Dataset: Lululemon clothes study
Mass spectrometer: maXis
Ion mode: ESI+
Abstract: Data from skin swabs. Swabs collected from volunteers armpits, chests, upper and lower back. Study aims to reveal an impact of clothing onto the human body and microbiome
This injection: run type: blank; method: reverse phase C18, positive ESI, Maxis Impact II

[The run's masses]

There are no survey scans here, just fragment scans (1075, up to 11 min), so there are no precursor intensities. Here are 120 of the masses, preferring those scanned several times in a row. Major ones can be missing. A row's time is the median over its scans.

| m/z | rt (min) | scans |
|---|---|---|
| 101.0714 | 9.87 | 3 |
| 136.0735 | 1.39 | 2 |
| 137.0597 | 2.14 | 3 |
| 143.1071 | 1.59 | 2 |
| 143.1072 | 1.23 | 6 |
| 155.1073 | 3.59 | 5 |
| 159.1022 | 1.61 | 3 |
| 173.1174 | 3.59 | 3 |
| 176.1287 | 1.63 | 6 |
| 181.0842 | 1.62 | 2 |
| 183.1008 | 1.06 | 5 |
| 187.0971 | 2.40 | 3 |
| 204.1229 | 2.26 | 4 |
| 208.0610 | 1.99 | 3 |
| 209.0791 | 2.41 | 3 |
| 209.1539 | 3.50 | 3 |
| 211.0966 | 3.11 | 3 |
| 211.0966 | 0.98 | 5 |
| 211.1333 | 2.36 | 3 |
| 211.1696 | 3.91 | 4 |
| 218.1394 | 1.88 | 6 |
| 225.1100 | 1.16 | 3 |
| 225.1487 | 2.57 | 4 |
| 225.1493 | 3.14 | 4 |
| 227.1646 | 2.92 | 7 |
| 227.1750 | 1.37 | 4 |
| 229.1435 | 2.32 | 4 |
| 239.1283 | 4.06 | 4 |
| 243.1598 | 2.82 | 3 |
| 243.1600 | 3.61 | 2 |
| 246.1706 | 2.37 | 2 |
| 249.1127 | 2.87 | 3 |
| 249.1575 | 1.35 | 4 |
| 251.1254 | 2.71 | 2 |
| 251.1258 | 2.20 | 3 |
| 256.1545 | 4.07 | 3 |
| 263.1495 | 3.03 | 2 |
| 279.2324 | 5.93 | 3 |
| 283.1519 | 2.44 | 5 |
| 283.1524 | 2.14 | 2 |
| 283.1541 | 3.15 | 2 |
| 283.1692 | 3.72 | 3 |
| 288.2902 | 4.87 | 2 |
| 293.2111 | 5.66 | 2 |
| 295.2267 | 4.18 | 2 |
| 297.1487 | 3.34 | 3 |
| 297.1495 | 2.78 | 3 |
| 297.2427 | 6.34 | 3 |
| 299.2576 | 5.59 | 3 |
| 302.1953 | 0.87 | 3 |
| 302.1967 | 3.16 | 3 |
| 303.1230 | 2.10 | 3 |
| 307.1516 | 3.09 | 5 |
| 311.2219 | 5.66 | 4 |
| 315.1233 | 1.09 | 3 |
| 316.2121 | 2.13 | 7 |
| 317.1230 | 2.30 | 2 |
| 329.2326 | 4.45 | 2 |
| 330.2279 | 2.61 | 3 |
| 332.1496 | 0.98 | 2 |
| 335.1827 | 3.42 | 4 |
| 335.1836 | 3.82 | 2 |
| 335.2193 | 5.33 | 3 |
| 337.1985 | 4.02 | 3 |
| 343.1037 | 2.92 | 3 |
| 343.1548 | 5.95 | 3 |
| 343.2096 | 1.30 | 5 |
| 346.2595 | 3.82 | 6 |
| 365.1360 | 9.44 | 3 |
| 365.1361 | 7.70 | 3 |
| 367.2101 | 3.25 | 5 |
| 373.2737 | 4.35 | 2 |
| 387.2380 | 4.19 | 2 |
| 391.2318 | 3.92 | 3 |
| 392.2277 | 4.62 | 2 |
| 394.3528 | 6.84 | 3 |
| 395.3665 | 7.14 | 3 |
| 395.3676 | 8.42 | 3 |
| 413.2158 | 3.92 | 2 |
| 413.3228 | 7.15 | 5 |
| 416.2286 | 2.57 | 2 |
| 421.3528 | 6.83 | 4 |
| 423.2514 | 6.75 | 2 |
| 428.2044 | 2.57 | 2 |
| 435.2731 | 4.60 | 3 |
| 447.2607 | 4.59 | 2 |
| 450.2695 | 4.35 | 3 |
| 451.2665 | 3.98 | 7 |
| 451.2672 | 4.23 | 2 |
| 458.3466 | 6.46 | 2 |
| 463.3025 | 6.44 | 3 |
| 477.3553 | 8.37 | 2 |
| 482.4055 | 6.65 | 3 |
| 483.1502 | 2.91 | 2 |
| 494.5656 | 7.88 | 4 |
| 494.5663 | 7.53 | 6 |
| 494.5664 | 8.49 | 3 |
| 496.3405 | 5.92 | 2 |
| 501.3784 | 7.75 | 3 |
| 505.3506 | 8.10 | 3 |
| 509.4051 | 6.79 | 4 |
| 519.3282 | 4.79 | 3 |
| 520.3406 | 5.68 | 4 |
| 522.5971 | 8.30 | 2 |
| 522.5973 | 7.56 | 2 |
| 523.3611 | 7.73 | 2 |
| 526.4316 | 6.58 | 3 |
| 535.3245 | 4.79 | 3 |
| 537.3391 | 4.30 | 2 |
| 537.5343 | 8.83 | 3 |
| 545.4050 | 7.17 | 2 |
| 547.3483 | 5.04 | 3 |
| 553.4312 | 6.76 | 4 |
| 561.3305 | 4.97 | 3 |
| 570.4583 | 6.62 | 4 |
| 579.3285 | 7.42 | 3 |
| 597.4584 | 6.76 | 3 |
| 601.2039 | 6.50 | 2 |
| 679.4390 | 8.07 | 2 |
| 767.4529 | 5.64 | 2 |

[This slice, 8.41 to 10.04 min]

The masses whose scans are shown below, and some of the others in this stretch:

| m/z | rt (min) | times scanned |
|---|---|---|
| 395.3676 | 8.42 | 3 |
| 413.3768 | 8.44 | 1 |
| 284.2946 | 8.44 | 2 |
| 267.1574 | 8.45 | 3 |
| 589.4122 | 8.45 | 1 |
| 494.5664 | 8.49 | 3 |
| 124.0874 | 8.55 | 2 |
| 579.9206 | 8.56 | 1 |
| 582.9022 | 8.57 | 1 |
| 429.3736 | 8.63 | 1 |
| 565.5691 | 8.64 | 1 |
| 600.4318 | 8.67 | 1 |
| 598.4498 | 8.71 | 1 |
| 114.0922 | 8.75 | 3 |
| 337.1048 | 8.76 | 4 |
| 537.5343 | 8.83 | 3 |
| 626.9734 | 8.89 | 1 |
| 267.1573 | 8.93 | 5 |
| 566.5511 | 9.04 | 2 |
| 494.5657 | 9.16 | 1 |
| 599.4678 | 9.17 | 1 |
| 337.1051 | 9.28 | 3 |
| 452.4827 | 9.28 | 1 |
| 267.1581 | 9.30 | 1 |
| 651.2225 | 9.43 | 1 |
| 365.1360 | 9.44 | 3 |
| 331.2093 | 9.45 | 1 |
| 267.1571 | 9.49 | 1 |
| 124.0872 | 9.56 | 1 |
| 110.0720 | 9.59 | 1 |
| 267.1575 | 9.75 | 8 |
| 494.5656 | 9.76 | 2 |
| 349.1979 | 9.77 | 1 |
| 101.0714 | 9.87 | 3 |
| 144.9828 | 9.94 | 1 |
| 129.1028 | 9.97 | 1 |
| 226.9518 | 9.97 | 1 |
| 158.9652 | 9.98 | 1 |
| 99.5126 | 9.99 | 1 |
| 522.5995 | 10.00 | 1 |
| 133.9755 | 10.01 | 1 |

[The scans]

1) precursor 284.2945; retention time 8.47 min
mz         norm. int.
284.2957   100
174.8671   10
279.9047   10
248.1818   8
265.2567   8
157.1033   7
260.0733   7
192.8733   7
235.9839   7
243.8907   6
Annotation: Best ion formula, uncertain: C18H38NO+.

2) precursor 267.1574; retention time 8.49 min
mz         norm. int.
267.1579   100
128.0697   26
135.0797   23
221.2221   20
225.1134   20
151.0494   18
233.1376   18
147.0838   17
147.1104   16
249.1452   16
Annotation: Best ion formula, uncertain: C15H23O4+. A better scan would help confirm this.

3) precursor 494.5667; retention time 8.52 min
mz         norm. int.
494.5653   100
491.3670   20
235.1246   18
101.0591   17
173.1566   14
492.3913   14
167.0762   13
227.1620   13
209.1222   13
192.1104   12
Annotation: Best ion formula, uncertain: C34H72N+. A better scan would help confirm this. Much of the strong signal is not assigned to this ion.

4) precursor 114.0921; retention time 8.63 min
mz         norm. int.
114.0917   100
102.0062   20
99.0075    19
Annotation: Best ion formula, uncertain: C6H12NO+. A better scan would help confirm this.

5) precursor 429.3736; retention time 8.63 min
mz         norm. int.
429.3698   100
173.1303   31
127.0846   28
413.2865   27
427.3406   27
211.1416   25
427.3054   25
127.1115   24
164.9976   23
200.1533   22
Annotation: Best ion formula, uncertain: C29H49O2+. A better scan would help confirm this. Much of the strong signal is not assigned to this ion.

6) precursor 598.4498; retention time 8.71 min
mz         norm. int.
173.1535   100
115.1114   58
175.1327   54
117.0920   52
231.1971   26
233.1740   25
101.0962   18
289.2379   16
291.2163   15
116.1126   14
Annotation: Likely formula C30H60O10 ([M+NH4]+, ion C30H64NO10+). (p = 0.73).
Annotated peaks:
- 291.2163 C15H31O5+
- 289.2379 C16H33O4+
- 233.1740 C12H25O4+
- 231.1971 C13H27O3+
- 175.1327 C9H19O3+
- 173.1535 C10H21O2+
- 117.0920 C6H13O2+
- 115.1114 C7H15O+
- 101.0962 C6H13O+

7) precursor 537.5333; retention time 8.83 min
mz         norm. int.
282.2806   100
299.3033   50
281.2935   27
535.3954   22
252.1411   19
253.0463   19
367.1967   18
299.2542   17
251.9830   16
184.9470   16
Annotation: Ion formula C34H69N2O2+; adduct and structure open. A better scan would help confirm this.

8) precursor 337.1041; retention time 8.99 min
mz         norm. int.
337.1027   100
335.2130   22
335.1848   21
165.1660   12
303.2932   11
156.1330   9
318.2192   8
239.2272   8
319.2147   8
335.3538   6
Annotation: Best ion formula, uncertain: C18H18NaO5+. This ion alone may not settle the call.

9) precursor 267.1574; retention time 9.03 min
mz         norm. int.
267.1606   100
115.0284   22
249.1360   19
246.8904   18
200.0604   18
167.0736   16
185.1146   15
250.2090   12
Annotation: Best ion formula, uncertain: C15H23O4+. A better scan would help confirm this. Much of the strong signal is not assigned to this ion.

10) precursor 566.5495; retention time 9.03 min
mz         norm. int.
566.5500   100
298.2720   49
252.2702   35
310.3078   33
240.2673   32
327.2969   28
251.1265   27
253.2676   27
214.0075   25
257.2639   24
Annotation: Formula candidates: C36H72NO3+ 0.54. If right, neutral C36H71NO3, [M+H]+. Assuming C36H72NO3+: fragment formulas: 310.3078 C20H40NO+, 298.2720 C18H36NO2+, 252.2702 C17H34N+, 240.2673 C16H34N+. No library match.

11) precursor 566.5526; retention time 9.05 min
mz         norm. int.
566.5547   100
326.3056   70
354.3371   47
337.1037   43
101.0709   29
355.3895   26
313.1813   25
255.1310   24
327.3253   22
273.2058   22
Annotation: Small ions: 101.0709 C4H9N2O+. Formula: undetermined. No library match.

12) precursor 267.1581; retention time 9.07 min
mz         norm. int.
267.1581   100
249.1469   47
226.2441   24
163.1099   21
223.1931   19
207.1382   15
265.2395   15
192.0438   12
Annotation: Best ion formula, uncertain: C15H23O4+. (p = 0.65).
Possible structures for C15H22O4 [M+H]+ (probability):
- 0.43 CC1=COC2OC3(C)CCC4C(C)CCC1C24OO3
- 0.06 C=C1COC2OC3(C)CCC4C(C)CCC1C24OO3
- 0.51 none of these
Annotated peaks:
- 267.1581 C15H23O4+ precursor
- 249.1469 C15H21O3+ loss of H2O
- 207.1382 C13H19O2+ loss of C2H4O2
- 163.1099 C11H15O+

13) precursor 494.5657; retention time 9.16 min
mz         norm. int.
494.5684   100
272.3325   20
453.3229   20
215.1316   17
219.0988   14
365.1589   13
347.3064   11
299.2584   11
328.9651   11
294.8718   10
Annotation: Best ion formula, uncertain: C34H72N+. A better scan would help confirm this.

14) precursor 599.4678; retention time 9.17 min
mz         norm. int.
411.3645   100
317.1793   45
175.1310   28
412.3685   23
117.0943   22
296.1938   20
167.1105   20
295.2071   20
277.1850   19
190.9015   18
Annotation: Best ion formula, uncertain: C38H63O5+. A better scan would help confirm this. Much of the strong signal is not assigned to this ion.

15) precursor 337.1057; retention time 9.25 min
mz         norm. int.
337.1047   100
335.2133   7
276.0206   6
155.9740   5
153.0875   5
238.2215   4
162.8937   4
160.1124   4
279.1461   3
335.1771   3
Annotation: Best ion formula, uncertain: C18H18NaO5+. This ion alone may not settle the call.

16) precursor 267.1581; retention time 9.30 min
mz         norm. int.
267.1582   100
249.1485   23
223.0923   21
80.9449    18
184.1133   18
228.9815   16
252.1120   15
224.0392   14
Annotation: Best ion formula, uncertain: C15H23O4+. A better scan would help confirm this.

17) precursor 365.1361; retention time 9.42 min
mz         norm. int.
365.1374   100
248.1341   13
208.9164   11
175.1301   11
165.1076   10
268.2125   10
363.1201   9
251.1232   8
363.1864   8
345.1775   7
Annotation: Best ion formula, uncertain: C20H22NaO5+. This ion alone may not settle the call.

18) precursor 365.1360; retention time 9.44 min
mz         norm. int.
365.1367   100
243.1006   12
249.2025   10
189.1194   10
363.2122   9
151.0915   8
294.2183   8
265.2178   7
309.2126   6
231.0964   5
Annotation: Best ion formula, uncertain: C20H22NaO5+. This ion alone may not settle the call.

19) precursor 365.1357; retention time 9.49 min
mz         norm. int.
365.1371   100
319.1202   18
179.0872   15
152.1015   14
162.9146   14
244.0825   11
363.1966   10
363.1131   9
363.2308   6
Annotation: Best ion formula, uncertain: C20H22NaO5+. This ion alone may not settle the call.

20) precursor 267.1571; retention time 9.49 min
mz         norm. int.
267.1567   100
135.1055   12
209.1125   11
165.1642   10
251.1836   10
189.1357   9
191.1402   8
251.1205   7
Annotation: Best ion formula, uncertain: C15H23O4+. A better scan would help confirm this.

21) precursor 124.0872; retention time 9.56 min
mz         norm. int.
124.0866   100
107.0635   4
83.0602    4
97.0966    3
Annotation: Best ion formula, uncertain: C6H10N3+.

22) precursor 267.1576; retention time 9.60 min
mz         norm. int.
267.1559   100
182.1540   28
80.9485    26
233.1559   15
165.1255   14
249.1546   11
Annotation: Best ion formula, uncertain: C15H23O4+. A better scan would help confirm this.

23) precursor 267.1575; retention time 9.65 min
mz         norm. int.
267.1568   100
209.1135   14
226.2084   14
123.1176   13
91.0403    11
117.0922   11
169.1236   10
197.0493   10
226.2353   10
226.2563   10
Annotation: Best ion formula, uncertain: C13H24NaO4+. A better scan would help confirm this.

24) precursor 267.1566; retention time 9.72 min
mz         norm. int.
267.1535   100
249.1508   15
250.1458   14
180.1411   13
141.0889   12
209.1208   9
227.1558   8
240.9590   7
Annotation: Best ion formula, uncertain: C13H24NaO4+. A better scan would help confirm this.

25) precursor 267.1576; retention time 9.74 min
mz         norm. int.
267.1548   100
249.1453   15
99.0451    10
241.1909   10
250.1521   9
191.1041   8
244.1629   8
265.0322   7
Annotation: Best ion formula, uncertain: C13H24NaO4+. A better scan would help confirm this. (p = 0.73).
Annotated peaks:
- 267.1548 C13H24NaO4+ precursor
- 249.1453 C13H22NaO3+ loss of H2O
- 191.1041 C10H16NaO2+ loss of C3H8O2
- 99.0451 C5H7O2+

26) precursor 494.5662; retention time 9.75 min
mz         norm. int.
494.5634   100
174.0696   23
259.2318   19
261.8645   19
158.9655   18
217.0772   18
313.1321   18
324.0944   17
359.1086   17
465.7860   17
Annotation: Best ion formula, uncertain: C34H72N+. A better scan would help confirm this. Much of the strong signal is not assigned to this ion.

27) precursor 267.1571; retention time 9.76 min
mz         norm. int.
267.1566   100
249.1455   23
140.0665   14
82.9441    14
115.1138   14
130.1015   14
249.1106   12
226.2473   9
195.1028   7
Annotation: Best ion formula, uncertain: C13H24NaO4+. A better scan would help confirm this.

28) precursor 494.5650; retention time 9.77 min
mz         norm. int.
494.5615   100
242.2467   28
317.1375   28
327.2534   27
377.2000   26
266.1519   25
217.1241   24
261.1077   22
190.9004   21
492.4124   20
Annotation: Best ion formula, uncertain: C34H72N+. A better scan would help confirm this. Much of the strong signal is not assigned to this ion.

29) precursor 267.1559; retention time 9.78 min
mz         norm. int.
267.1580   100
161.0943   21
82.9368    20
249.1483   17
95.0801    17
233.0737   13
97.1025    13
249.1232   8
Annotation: Best ion formula, uncertain: C13H24NaO4+. A better scan would help confirm this.

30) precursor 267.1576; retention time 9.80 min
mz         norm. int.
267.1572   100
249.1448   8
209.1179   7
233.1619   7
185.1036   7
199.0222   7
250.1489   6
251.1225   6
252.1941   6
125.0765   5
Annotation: Best ion formula, uncertain: C13H24NaO4+. A better scan would help confirm this.

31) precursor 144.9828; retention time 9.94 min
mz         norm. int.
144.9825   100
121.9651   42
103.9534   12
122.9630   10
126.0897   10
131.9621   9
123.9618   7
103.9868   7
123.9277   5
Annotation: Best ion formula, uncertain: C5H2N2NaS+. A better scan would help confirm this.

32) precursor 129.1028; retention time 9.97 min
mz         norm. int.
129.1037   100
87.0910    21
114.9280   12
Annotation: Likely formula C6H12N2O ([M+H]+, ion C6H13N2O+). A better scan would help confirm this. (p = 0.91).
Possible structures for C6H12N2O [M+H]+ (probability):
- 0.11 1-Acetylpiperazine, CC(=O)N1CCNCC1
- 0.89 none of these
Annotated peaks:
- 129.1037 C6H13N2O+ precursor
- 87.0910 C4H11N2+ loss of C2H2O

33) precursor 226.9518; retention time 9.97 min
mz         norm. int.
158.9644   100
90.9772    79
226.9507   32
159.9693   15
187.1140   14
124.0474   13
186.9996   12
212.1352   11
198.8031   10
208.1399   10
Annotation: Reads as salt cluster ion. (p = 0.80)

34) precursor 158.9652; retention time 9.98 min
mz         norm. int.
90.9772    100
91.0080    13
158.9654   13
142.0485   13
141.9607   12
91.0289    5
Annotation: Reads as salt cluster ion. A better scan would help confirm this. (p = 0.95)

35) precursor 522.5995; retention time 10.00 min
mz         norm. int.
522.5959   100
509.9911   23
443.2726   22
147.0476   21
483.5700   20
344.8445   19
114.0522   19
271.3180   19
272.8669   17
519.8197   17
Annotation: Best ion formula, uncertain: C36H76N+. A better scan would help confirm this. Much of the strong signal is not assigned to this ion.

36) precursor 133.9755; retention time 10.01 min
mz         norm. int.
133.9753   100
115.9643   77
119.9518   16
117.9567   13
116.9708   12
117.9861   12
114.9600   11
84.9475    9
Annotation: Reads as inorganic or metal-containing ion. A better scan would help confirm this. (p = 0.74)

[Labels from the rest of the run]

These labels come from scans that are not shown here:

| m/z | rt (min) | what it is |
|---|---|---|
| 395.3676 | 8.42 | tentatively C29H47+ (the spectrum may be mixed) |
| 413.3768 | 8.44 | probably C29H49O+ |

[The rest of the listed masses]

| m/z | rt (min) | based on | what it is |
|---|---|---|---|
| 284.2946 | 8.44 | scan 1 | tentatively C18H38NO+ |
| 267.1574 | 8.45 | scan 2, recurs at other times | tentatively C15H23O4+ (perhaps background, or a peak's tail) |
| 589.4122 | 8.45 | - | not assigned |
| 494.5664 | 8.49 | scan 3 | tentatively C34H72N+ (the spectrum may be mixed) |
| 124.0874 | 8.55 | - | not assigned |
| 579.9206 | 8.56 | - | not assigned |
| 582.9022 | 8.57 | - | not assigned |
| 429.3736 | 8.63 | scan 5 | tentatively C29H49O2+ (the spectrum may be mixed) |
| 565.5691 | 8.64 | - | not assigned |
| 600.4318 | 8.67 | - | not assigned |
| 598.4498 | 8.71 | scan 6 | probably C30H60O10 [M+NH4]+ |
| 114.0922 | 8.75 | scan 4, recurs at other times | tentatively C6H12NO+ (perhaps background, or a peak's tail) |
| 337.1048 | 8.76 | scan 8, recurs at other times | tentatively C18H18NaO5+ (perhaps background, or a peak's tail) |
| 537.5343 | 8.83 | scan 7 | probably C34H69N2O2+ |
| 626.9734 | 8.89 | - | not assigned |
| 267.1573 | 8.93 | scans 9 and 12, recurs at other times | tentatively C15H23O4+ (the spectrum may be mixed) (perhaps background, or a peak's tail) |
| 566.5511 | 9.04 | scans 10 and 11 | not assigned |
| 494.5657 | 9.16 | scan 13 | tentatively C34H72N+ |
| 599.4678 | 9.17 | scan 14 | tentatively C38H63O5+ (the spectrum may be mixed) |
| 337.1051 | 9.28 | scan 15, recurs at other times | tentatively C18H18NaO5+ (perhaps background, or a peak's tail) |
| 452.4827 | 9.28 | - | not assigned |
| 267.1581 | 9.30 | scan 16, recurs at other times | tentatively C15H23O4+ (perhaps background, or a peak's tail) |
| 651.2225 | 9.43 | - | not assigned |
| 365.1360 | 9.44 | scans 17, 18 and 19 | tentatively C20H22NaO5+ |
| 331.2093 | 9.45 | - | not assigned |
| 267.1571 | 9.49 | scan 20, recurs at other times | tentatively C15H23O4+ (perhaps background, or a peak's tail) |
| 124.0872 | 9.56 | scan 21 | tentatively C6H10N3+ |
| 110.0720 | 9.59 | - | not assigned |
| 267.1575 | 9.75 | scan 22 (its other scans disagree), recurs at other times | tentatively C15H23O4+ (perhaps background, or a peak's tail) |
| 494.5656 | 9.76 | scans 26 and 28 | tentatively C34H72N+ (the spectrum may be mixed) |
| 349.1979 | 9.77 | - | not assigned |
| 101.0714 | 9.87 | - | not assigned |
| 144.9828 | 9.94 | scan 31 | tentatively C5H2N2NaS+ |
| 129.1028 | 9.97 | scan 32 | probably C6H12N2O [M+H]+ |
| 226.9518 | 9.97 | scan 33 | probably a salt cluster ion |
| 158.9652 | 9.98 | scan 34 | probably a salt cluster ion |
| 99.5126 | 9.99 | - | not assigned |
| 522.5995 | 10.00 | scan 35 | tentatively C36H76N+ (the spectrum may be mixed) |
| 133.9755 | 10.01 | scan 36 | probably an inorganic or metal-containing ion |